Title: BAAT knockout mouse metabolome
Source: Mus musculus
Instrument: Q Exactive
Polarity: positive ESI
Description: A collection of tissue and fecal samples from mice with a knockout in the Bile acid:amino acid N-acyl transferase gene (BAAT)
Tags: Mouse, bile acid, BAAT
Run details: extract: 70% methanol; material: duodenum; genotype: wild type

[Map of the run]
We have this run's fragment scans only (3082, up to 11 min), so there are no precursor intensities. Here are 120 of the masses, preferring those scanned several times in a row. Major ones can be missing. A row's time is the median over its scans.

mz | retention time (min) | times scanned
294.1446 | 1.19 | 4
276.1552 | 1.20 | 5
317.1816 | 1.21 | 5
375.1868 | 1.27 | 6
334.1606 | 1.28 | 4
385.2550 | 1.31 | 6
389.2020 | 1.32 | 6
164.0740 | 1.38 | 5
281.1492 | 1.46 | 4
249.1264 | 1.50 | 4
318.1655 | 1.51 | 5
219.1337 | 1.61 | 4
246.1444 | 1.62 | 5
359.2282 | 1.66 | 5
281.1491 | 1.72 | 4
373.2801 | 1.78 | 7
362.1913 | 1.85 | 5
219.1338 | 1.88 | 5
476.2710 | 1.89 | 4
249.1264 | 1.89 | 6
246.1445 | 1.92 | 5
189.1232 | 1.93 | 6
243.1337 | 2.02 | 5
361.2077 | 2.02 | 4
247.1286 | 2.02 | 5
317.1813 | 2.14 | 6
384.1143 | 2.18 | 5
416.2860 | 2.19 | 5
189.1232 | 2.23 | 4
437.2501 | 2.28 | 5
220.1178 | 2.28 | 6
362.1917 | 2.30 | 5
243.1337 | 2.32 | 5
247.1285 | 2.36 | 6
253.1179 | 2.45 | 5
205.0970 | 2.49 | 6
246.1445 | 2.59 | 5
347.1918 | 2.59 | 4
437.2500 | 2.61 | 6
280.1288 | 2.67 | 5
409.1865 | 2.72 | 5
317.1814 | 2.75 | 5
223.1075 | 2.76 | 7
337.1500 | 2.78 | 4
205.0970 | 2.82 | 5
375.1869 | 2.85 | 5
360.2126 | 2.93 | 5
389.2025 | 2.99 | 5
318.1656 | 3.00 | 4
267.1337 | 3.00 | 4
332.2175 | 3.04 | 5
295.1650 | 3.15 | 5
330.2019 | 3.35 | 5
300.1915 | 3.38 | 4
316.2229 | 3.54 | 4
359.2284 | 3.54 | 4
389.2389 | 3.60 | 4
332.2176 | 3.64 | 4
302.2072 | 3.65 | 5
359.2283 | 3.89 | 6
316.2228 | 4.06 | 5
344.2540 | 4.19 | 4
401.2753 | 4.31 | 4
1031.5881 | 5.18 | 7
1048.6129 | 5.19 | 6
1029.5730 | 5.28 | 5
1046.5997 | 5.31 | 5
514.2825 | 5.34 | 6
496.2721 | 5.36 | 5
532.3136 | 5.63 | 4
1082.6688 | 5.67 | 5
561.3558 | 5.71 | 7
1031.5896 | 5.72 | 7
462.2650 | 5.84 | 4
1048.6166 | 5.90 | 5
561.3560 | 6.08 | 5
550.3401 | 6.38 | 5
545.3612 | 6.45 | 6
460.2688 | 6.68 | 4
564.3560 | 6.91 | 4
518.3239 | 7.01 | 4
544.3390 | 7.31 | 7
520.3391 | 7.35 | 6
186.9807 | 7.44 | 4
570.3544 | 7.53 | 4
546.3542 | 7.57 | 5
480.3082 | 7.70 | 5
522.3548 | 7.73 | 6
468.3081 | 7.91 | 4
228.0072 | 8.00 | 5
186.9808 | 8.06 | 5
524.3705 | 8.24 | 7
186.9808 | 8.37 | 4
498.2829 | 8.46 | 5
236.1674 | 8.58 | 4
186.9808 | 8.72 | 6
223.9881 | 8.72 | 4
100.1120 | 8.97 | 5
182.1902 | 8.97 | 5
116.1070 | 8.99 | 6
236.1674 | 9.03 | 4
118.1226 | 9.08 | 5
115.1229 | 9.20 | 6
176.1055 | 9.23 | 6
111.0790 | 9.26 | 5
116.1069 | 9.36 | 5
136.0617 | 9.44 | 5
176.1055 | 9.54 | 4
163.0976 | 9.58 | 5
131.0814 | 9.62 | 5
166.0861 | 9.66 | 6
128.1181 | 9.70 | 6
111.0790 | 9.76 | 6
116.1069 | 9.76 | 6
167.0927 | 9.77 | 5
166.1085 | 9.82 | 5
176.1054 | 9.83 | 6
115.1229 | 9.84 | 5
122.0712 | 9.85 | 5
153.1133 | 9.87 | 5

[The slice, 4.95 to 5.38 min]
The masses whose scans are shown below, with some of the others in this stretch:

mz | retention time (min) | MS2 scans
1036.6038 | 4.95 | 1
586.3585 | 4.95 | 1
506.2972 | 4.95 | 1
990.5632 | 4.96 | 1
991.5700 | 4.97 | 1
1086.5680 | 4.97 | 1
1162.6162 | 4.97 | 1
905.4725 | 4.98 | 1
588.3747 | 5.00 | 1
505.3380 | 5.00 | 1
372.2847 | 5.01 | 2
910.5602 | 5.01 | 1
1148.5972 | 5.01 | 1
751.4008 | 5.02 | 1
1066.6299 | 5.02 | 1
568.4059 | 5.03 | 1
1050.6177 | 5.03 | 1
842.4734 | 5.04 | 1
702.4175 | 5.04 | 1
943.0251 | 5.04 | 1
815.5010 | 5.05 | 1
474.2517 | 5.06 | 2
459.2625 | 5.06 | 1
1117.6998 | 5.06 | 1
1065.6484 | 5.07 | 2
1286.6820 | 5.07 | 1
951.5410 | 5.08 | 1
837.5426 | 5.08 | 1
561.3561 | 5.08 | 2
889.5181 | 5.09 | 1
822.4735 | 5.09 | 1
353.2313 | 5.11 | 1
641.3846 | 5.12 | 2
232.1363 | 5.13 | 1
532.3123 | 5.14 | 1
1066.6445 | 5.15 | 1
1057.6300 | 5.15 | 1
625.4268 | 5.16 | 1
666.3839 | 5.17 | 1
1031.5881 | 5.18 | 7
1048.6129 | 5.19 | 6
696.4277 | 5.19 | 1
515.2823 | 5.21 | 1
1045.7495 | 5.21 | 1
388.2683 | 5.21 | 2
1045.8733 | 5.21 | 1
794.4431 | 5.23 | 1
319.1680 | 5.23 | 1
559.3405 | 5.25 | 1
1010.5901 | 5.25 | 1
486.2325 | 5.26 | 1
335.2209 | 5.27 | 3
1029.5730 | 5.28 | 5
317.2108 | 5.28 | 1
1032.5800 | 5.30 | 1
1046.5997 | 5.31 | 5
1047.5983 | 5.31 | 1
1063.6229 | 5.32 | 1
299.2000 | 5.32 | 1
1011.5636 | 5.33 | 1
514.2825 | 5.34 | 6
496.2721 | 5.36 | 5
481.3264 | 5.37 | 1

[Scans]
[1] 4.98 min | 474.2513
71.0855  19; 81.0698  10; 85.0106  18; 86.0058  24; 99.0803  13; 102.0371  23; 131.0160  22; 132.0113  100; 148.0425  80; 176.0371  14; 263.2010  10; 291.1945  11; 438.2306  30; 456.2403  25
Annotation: Ion C23H40NO7S+, likely [M+H]+ of C23H39NO7S; structure open. (p = 0.86). Class: Carboxylic acids and derivatives.
Peak formulas, by exact mass: m/z 71.0855 C5H11+; m/z 81.0698 C6H9+; m/z 85.0106 C4H5S+; m/z 86.0058 C3H4NS+; m/z 99.0803 C6H11O+; m/z 102.0371 C4H8NS+; m/z 131.0160 C5H7O2S+; m/z 132.0113 C4H6NO2S+; m/z 148.0425 C5H10NO2S+; m/z 176.0371 C6H10NO3S+; m/z 263.2010 C17H27O2+; m/z 291.1945 C18H27O3+; m/z 438.2306 C23H36NO5S+; m/z 456.2403 C23H38NO6S+

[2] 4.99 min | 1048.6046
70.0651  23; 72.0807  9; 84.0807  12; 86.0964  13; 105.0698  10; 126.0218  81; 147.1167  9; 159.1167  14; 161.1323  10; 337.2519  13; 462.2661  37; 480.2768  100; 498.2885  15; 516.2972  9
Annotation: By mass alone: 161.1323 C12H17+, 159.1167 C12H15+, 147.1167 C11H15+, 105.0698 C8H9+, 86.0964 C5H12N+, 84.0807 C5H10N+, 72.0807 C4H10N+, 70.0651 C4H8N+. No confident formula. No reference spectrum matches.

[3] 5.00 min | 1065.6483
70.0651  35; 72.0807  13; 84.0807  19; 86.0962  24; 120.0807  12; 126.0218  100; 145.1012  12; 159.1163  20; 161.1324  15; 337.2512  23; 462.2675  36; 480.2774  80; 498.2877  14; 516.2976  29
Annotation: By mass alone: 161.1324 C12H17+, 159.1163 C12H15+, 145.1012 C11H13+, 120.0807 C8H10N+, 86.0962 C5H12N+, 84.0807 C5H10N+, 72.0807 C4H10N+, 70.0651 C4H8N+. No confident formula. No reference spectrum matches.

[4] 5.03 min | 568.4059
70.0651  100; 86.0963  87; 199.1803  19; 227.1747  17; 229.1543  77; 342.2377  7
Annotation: Ion C29H54N5O6+, likely [M+H]+ of C29H53N5O6; structure open. (p = 0.97).
Peak formulas, by exact mass: m/z 70.0651 C4H8N+; m/z 86.0963 C5H12N+; m/z 199.1803 C11H23N2O+; m/z 227.1747 C12H23N2O2+; m/z 229.1543 C11H21N2O3+; m/z 342.2377 C17H32N3O4+

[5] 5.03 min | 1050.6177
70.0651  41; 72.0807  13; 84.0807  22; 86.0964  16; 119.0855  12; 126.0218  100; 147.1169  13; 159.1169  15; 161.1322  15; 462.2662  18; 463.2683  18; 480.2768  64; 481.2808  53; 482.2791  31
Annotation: By mass alone: 161.1322 C12H17+, 159.1169 C12H15+, 147.1169 C11H15+, 119.0855 C9H11+, 86.0964 C5H12N+, 84.0807 C5H10N+, 72.0807 C4H10N+, 70.0651 C4H8N+. No confident formula. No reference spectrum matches.

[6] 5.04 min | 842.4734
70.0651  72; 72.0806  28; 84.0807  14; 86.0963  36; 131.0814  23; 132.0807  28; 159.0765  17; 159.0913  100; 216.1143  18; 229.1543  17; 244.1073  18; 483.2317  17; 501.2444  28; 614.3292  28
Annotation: By mass alone: 159.0913 C10H11N2+, 159.0765 C6H11N2O3+, 132.0807 C9H10N+, 131.0814 C5H11N2O2+, 86.0963 C5H12N+, 84.0807 C5H10N+, 72.0806 C4H10N+, 70.0651 C4H8N+. No confident formula. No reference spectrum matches.

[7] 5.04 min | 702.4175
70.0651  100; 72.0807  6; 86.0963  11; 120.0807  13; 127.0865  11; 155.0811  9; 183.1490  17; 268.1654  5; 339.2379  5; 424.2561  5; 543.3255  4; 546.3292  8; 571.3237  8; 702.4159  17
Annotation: Ion C35H56N7O8+, likely [M+H]+ of C35H55N7O8; structure open. (p = 0.96). Class: Polypeptides.
Peak formulas, by exact mass: m/z 70.0651 C4H8N+; m/z 72.0807 C4H10N+; m/z 86.0963 C5H12N+; m/z 120.0807 C8H10N+; m/z 127.0865 C6H11N2O+; m/z 155.0811 C7H11N2O2+; m/z 183.1490 C10H19N2O+; m/z 268.1654 C13H22N3O3+; m/z 546.3292 C28H44N5O6+; m/z 571.3237 C29H43N6O6+; m/z 702.4159 precursor

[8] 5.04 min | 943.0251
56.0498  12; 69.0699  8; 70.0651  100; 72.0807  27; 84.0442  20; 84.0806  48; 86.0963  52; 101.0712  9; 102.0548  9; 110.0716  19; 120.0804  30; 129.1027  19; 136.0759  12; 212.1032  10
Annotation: By mass alone: 136.0759 C8H10NO+, 129.1027 C6H13N2O+, 120.0804 C8H10N+, 102.0548 C4H8NO2+, 101.0712 C4H9N2O+, 86.0963 C5H12N+, 84.0806 C5H10N+, 84.0442 C4H6NO+, 72.0807 C4H10N+, 70.0651 C4H8N+, 69.0699 C5H9+, 56.0498 C3H6N+. No confident formula. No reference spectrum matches.

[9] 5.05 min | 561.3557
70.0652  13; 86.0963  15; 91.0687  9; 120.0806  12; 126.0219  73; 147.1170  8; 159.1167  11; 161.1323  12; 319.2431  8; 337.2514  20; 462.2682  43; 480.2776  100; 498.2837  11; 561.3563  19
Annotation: Best ion formula, uncertain: C28H53N2O7S+. (p = 0.60).
Peak formulas, by exact mass: m/z 70.0652 C4H8N+; m/z 86.0963 C5H12N+; m/z 120.0806 C8H10N+; m/z 126.0219 C2H8NO3S+; m/z 147.1170 C11H15+; m/z 159.1167 C12H15+; m/z 161.1323 C12H17+; m/z 337.2514 C16H37N2O3S+; m/z 462.2682 C26H40NO4S+; m/z 480.2776 C26H42NO5S+; m/z 561.3563 precursor

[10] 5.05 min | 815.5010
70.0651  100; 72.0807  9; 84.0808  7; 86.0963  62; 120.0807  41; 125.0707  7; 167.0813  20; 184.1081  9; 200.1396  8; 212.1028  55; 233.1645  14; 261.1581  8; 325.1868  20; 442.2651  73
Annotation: By mass alone: 167.0813 C8H11N2O2+, 125.0707 C6H9N2O+, 120.0807 C8H10N+, 86.0963 C5H12N+, 84.0808 C5H10N+, 72.0807 C4H10N+, 70.0651 C4H8N+. No confident formula. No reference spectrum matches.

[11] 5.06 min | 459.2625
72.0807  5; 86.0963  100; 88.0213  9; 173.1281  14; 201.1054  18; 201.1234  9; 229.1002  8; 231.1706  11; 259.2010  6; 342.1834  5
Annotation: By mass alone: 173.1281 C8H17N2O2+, 86.0963 C5H12N+, 72.0807 C4H10N+. Tentative formulas, best first: C21H39N4O5S+ 0.34. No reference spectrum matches.

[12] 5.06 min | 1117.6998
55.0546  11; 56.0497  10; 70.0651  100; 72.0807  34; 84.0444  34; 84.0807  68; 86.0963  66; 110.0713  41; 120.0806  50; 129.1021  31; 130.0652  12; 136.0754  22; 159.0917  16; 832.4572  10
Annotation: By mass alone: 159.0917 C10H11N2+, 136.0754 C8H10NO+, 130.0652 C9H8N+, 129.1021 C6H13N2O+, 120.0806 C8H10N+, 110.0713 C5H8N3+, 86.0963 C5H12N+, 84.0807 C5H10N+, 84.0444 C4H6NO+, 72.0807 C4H10N+, 70.0651 C4H8N+, 56.0497 C3H6N+, 55.0546 C4H7+. No confident formula. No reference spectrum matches.

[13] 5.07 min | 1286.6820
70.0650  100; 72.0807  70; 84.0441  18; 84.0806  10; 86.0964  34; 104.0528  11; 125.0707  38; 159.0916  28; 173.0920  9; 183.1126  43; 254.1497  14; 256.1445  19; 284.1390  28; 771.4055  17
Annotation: By mass alone: 173.0920 C7H13N2O3+, 159.0916 C10H11N2+, 125.0707 C6H9N2O+, 86.0964 C5H12N+, 84.0806 C5H10N+, 84.0441 C4H6NO+, 72.0807 C4H10N+, 70.0650 C4H8N+. No confident formula. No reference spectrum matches.

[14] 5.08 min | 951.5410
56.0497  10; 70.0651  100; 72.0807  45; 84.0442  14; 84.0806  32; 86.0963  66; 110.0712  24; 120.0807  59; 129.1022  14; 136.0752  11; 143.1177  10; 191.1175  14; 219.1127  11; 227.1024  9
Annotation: By mass alone: 143.1177 C7H15N2O+, 136.0752 C8H10NO+, 129.1022 C6H13N2O+, 120.0807 C8H10N+, 110.0712 C5H8N3+, 86.0963 C5H12N+, 84.0806 C5H10N+, 84.0442 C4H6NO+, 72.0807 C4H10N+, 70.0651 C4H8N+, 56.0497 C3H6N+. No confident formula. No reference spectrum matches.

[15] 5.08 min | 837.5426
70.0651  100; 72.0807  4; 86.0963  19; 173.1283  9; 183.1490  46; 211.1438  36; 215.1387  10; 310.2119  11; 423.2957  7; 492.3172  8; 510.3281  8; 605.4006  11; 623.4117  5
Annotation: Best ion formula, uncertain: C41H73N8O10+. (p = 0.69).
Peak formulas, by exact mass: m/z 70.0651 C4H8N+; m/z 72.0807 C4H10N+; m/z 86.0963 C5H12N+; m/z 173.1283 C8H17N2O2+; m/z 183.1490 C10H19N2O+; m/z 211.1438 C11H19N2O2+; m/z 215.1387 C10H19N2O3+; m/z 310.2119 C16H28N3O3+; m/z 623.4117 C31H55N6O7+

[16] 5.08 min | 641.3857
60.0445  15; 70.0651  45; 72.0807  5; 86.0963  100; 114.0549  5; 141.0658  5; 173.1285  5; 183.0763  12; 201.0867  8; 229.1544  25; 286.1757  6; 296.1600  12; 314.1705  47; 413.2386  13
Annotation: Ion C30H53N6O9+, likely [M+H]+ of C30H52N6O9; structure open. (p = 0.80).
Peak formulas, by exact mass: m/z 60.0445 C2H6NO+; m/z 70.0651 C4H8N+; m/z 72.0807 C4H10N+; m/z 86.0963 C5H12N+; m/z 114.0549 C5H8NO2+; m/z 141.0658 C6H9N2O2+; m/z 173.1285 C8H17N2O2+; m/z 183.0763 C8H11N2O3+; m/z 201.0867 C8H13N2O4+; m/z 229.1544 C11H21N2O3+; m/z 286.1757 C13H24N3O4+; m/z 296.1600 C14H22N3O4+; m/z 314.1705 C14H24N3O5+; m/z 413.2386 C19H33N4O6+

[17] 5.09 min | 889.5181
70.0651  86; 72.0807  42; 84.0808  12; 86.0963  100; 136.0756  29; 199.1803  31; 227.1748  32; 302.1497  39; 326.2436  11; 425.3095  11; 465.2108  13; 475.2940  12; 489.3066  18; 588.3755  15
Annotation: [M+H]+ of C47H68N8O9; a weak lead is CC(C)CC(N)C(=O)NC(CC(C)C)C(=O)NC(C(=O)NC(C(=O)NC(Cc1ccc(O)cc1)C(=O)N1CCCC1C(=O)NC(Cc1c[nH]c2ccccc12)C(=O)O)C(C)C)C(C)C or something close to it. (p = 0.62).
Peak formulas, by exact mass: m/z 70.0651 C4H8N+; m/z 72.0807 C4H10N+; m/z 84.0808 C5H10N+; m/z 86.0963 C5H12N+; m/z 136.0756 C8H10NO+; m/z 199.1803 C11H23N2O+; m/z 227.1748 C12H23N2O2+; m/z 302.1497 C16H20N3O3+; m/z 326.2436 C17H32N3O3+; m/z 425.3095 C21H45O8+; m/z 465.2108 C24H33O9+; m/z 588.3755 C31H50N5O6+

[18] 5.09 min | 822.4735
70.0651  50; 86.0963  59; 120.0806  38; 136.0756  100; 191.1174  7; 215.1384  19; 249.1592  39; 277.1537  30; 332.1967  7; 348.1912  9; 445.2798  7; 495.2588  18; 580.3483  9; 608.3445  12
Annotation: Ion C43H64N7O9+, likely [M+H]+ of C43H63N7O9; structure open. A better scan would help confirm this. (p = 0.80).
Peak formulas, by exact mass: m/z 70.0651 C4H8N+; m/z 86.0963 C5H12N+; m/z 120.0806 C8H10N+; m/z 136.0756 C8H10NO+; m/z 191.1174 C11H15N2O+; m/z 215.1384 C10H19N2O3+; m/z 249.1592 C14H21N2O2+; m/z 277.1537 C15H21N2O3+; m/z 332.1967 C18H26N3O3+; m/z 348.1912 C18H26N3O4+; m/z 608.3445 C33H46N5O6+

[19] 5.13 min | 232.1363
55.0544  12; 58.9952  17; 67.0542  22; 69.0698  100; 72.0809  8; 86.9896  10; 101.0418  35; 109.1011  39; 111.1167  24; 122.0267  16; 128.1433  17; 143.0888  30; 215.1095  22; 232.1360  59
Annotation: Ion C11H22NO2S+, likely [M+H]+ of C11H21NO2S; structure open. (p = 0.97). Class: Carboxylic acids and derivatives.
Candidates for C11H21NO2S [M+H]+, with the chance of each: 29% 2-heptan-3-yl-1,3-thiazolidine-4-carboxylic acid, CCCCC(CC)C1NC(C(=O)O)CS1; 18% 2-heptyl-1,3-thiazolidine-4-carboxylic acid, CCCCCCCC1NC(C(=O)O)CS1; 3% CCCCCC(C)C1NC(C(=O)O)CS1 (in silico); 50% not listed
Peak formulas, by exact mass: m/z 55.0544 C4H7+; m/z 58.9952 C2H3S+; m/z 67.0542 C5H7+; m/z 69.0698 C5H9+; m/z 72.0809 C4H10N+; m/z 86.9896 C3H3OS+; m/z 101.0418 C5H9S+; m/z 109.1011 C8H13+; m/z 111.1167 C8H15+; m/z 122.0267 C3H8NO2S+; m/z 128.1433 C8H18N+; m/z 143.0888 C8H15S+; m/z 215.1095 C11H19O2S+; m/z 232.1360 precursor

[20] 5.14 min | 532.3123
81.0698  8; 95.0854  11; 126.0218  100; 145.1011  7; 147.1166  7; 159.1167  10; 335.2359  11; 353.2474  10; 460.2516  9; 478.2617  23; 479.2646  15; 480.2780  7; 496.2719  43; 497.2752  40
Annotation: Ion C26H47N2O7S+, likely [M+NH4]+ of C26H43NO7S; structure open. (p = 0.91) Class: Steroids and steroid derivatives. What was isolated is the M+1 isotope of that ion.

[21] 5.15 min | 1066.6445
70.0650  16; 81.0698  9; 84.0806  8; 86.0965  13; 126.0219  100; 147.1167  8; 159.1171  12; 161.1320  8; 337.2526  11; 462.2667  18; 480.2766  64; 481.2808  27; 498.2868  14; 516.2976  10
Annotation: By mass alone: 161.1320 C12H17+, 159.1171 C12H15+, 147.1167 C11H15+, 86.0965 C5H12N+, 84.0806 C5H10N+, 81.0698 C6H9+, 70.0650 C4H8N+. No confident formula. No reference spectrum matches.

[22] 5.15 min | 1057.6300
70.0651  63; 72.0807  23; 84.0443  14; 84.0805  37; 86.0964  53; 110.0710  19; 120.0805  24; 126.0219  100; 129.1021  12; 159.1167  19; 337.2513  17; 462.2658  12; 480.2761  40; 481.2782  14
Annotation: By mass alone: 159.1167 C12H15+, 129.1021 C6H13N2O+, 120.0805 C8H10N+, 110.0710 C5H8N3+, 86.0964 C5H12N+, 84.0805 C5H10N+, 84.0443 C4H6NO+, 72.0807 C4H10N+, 70.0651 C4H8N+. No confident formula. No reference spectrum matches.

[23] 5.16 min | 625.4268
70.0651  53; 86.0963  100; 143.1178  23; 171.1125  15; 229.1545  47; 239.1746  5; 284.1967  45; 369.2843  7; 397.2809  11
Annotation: Ion C31H57N6O7+, likely [M+H]+ of C31H56N6O7; structure open. (p = 0.99).
Peak formulas, by exact mass: m/z 70.0651 C4H8N+; m/z 86.0963 C5H12N+; m/z 143.1178 C7H15N2O+; m/z 171.1125 C8H15N2O2+; m/z 229.1545 C11H21N2O3+; m/z 239.1746 C13H23N2O2+; m/z 284.1967 C14H26N3O3+; m/z 369.2843 C19H37N4O3+; m/z 397.2809 C20H37N4O4+

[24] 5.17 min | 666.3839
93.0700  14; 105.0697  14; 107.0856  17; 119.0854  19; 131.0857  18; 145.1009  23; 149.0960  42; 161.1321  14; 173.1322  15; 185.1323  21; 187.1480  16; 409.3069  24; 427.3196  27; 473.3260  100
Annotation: Ion C35H56NO11+, likely [M+NH4]+ of C35H52O11; structure open. (p = 0.95).
Peak formulas, by exact mass: m/z 93.0700 C7H9+; m/z 105.0697 C8H9+; m/z 107.0856 C8H11+; m/z 119.0854 C9H11+; m/z 131.0857 C10H11+; m/z 145.1009 C11H13+; m/z 149.0960 C10H13O+; m/z 161.1321 C12H17+; m/z 173.1322 C13H17+; m/z 185.1323 C14H17+; m/z 187.1480 C14H19+; m/z 427.3196 C28H43O3+; m/z 473.3260 C29H45O5+

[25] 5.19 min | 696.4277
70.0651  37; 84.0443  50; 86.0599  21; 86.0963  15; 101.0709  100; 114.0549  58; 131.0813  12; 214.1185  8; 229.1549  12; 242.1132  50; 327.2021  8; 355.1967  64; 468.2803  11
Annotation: Best ion formula, uncertain: C33H58N7O9+. (p = 0.69).
Peak formulas, by exact mass: m/z 70.0651 C4H8N+; m/z 84.0443 C4H6NO+; m/z 86.0599 C4H8NO+; m/z 86.0963 C5H12N+; m/z 101.0709 C4H9N2O+; m/z 114.0549 C5H8NO2+; m/z 131.0813 C5H11N2O2+; m/z 214.1185 C9H16N3O3+; m/z 229.1549 C11H21N2O3+; m/z 242.1132 C10H16N3O4+; m/z 468.2803 C22H38N5O6+

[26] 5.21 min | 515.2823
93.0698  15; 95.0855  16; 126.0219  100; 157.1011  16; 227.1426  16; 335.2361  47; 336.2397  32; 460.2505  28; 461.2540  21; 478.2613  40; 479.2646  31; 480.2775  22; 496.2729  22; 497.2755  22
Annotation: By mass alone: 157.1011 C12H13+, 95.0855 C7H11+, 93.0698 C7H9+. No confident formula. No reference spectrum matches.

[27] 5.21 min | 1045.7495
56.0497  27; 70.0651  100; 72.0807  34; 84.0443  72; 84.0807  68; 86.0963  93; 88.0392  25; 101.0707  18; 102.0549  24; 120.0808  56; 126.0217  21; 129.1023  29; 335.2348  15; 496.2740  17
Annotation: By mass alone: 129.1023 C6H13N2O+, 120.0808 C8H10N+, 102.0549 C4H8NO2+, 101.0707 C4H9N2O+, 88.0392 C3H6NO2+, 86.0963 C5H12N+, 84.0807 C5H10N+, 84.0443 C4H6NO+, 72.0807 C4H10N+, 70.0651 C4H8N+, 56.0497 C3H6N+. No confident formula. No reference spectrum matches.

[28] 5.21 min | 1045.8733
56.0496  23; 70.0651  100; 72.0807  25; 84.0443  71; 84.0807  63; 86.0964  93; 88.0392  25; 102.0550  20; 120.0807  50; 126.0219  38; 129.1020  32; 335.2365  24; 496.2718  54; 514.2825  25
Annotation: By mass alone: 129.1020 C6H13N2O+, 120.0807 C8H10N+, 102.0550 C4H8NO2+, 88.0392 C3H6NO2+, 86.0964 C5H12N+, 84.0807 C5H10N+, 84.0443 C4H6NO+, 72.0807 C4H10N+, 70.0651 C4H8N+, 56.0496 C3H6N+. No confident formula. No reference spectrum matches.

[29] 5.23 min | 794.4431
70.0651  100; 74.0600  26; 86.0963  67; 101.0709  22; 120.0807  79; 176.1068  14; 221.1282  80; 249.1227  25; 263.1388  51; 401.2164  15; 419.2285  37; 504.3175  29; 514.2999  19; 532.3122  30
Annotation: By mass alone: 120.0807 C8H10N+, 101.0709 C4H9N2O+, 86.0963 C5H12N+, 74.0600 C3H8NO+, 70.0651 C4H8N+. No confident formula. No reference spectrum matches.

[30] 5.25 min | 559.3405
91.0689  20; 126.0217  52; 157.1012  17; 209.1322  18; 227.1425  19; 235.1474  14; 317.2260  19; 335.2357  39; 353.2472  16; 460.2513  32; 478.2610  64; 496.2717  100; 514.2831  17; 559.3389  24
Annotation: Neutral losses: C2H7N to 514.2831. By mass alone: 157.1012 C12H13+. Tentative formulas, best first: C28H51N2O7S+ 0.13. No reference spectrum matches.

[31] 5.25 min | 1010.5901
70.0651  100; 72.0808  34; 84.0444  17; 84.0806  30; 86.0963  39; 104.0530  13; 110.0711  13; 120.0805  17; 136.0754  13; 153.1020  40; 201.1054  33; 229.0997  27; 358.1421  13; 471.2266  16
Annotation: By mass alone: 153.1020 C8H13N2O+, 136.0754 C8H10NO+, 120.0805 C8H10N+, 110.0711 C5H8N3+, 86.0963 C5H12N+, 84.0806 C5H10N+, 84.0444 C4H6NO+, 72.0808 C4H10N+, 70.0651 C4H8N+. No confident formula. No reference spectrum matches.

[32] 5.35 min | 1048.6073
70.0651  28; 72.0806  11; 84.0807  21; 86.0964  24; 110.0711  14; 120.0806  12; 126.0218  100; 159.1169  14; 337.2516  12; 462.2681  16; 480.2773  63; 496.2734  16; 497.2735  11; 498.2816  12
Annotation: By mass alone: 159.1169 C12H15+, 120.0806 C8H10N+, 110.0711 C5H8N3+, 86.0964 C5H12N+, 84.0807 C5H10N+, 72.0806 C4H10N+, 70.0651 C4H8N+. No confident formula. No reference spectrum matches.

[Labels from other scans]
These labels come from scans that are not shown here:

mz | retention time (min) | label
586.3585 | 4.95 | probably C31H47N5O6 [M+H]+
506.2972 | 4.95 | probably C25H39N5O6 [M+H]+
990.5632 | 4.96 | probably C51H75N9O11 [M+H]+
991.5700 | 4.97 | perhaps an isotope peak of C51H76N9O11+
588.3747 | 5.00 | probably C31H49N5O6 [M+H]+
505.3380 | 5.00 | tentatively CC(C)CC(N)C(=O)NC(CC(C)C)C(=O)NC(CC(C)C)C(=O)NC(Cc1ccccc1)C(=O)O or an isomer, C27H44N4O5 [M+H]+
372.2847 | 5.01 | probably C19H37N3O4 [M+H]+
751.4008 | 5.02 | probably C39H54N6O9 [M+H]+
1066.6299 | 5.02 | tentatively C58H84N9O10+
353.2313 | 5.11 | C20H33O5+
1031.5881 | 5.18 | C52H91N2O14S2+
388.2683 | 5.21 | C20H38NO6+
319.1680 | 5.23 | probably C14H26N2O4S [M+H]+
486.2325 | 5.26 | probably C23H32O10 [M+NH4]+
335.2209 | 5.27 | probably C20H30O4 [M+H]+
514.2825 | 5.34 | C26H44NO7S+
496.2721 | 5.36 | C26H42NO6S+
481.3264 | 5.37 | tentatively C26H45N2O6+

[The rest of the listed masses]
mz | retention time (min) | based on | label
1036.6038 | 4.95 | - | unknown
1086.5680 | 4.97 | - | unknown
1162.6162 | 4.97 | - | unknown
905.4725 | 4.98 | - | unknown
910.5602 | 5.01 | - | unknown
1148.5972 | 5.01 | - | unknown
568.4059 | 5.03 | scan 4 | probably C29H53N5O6 [M+H]+
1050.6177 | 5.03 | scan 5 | unknown
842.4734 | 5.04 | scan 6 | unknown
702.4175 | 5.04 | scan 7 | probably C35H55N7O8 [M+H]+
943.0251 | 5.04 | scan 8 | unknown
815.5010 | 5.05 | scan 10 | unknown
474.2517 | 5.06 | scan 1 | probably C23H39NO7S [M+H]+
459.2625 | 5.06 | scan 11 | unknown
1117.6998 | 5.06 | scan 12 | unknown
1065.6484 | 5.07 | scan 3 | unknown
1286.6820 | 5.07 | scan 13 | unknown
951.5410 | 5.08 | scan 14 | unknown
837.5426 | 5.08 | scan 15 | tentatively C41H73N8O10+
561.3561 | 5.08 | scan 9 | tentatively C28H53N2O7S+
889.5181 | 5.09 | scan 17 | tentatively CC(C)CC(N)C(=O)NC(CC(C)C)C(=O)NC(C(=O)NC(C(=O)NC(Cc1ccc(O)cc1)C(=O)N1CCCC1C(=O)NC(Cc1c[nH]c2ccccc12)C(=O)O)C(C)C)C(C)C or an isomer, C47H68N8O9 [M+H]+
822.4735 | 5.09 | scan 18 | probably C43H63N7O9 [M+H]+
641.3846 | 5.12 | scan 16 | probably C30H52N6O9 [M+H]+
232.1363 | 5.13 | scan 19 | probably C11H21NO2S [M+H]+
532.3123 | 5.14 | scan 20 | perhaps an isotope peak of C26H47N2O7S+
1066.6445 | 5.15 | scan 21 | unknown
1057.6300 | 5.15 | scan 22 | unknown
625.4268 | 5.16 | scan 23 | probably C31H56N6O7 [M+H]+
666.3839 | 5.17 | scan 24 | probably C35H52O11 [M+NH4]+
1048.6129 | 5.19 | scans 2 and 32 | unknown
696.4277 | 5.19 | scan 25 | tentatively C33H58N7O9+
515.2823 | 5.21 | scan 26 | unknown
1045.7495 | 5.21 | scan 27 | unknown
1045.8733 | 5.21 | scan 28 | unknown
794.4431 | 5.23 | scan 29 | unknown
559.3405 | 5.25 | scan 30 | unknown
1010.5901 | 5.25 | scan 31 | unknown
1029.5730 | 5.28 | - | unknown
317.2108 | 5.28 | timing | probably [M+H-H2O]+ of the molecule that gives 335.2209 (C20H30O4)
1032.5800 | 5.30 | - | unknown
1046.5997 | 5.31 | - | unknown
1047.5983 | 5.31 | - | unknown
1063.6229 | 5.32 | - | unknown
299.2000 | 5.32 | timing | probably [M+H-2H2O]+ of the molecule that gives 335.2209 (C20H30O4)
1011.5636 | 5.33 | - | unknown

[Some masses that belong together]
- At 5.27 min, 3 masses probably come from one molecule, C20H30O4: 335.2209 [M+H]+, 317.2108 [M+H-H2O]+ and 299.2000 [M+H-2H2O]+.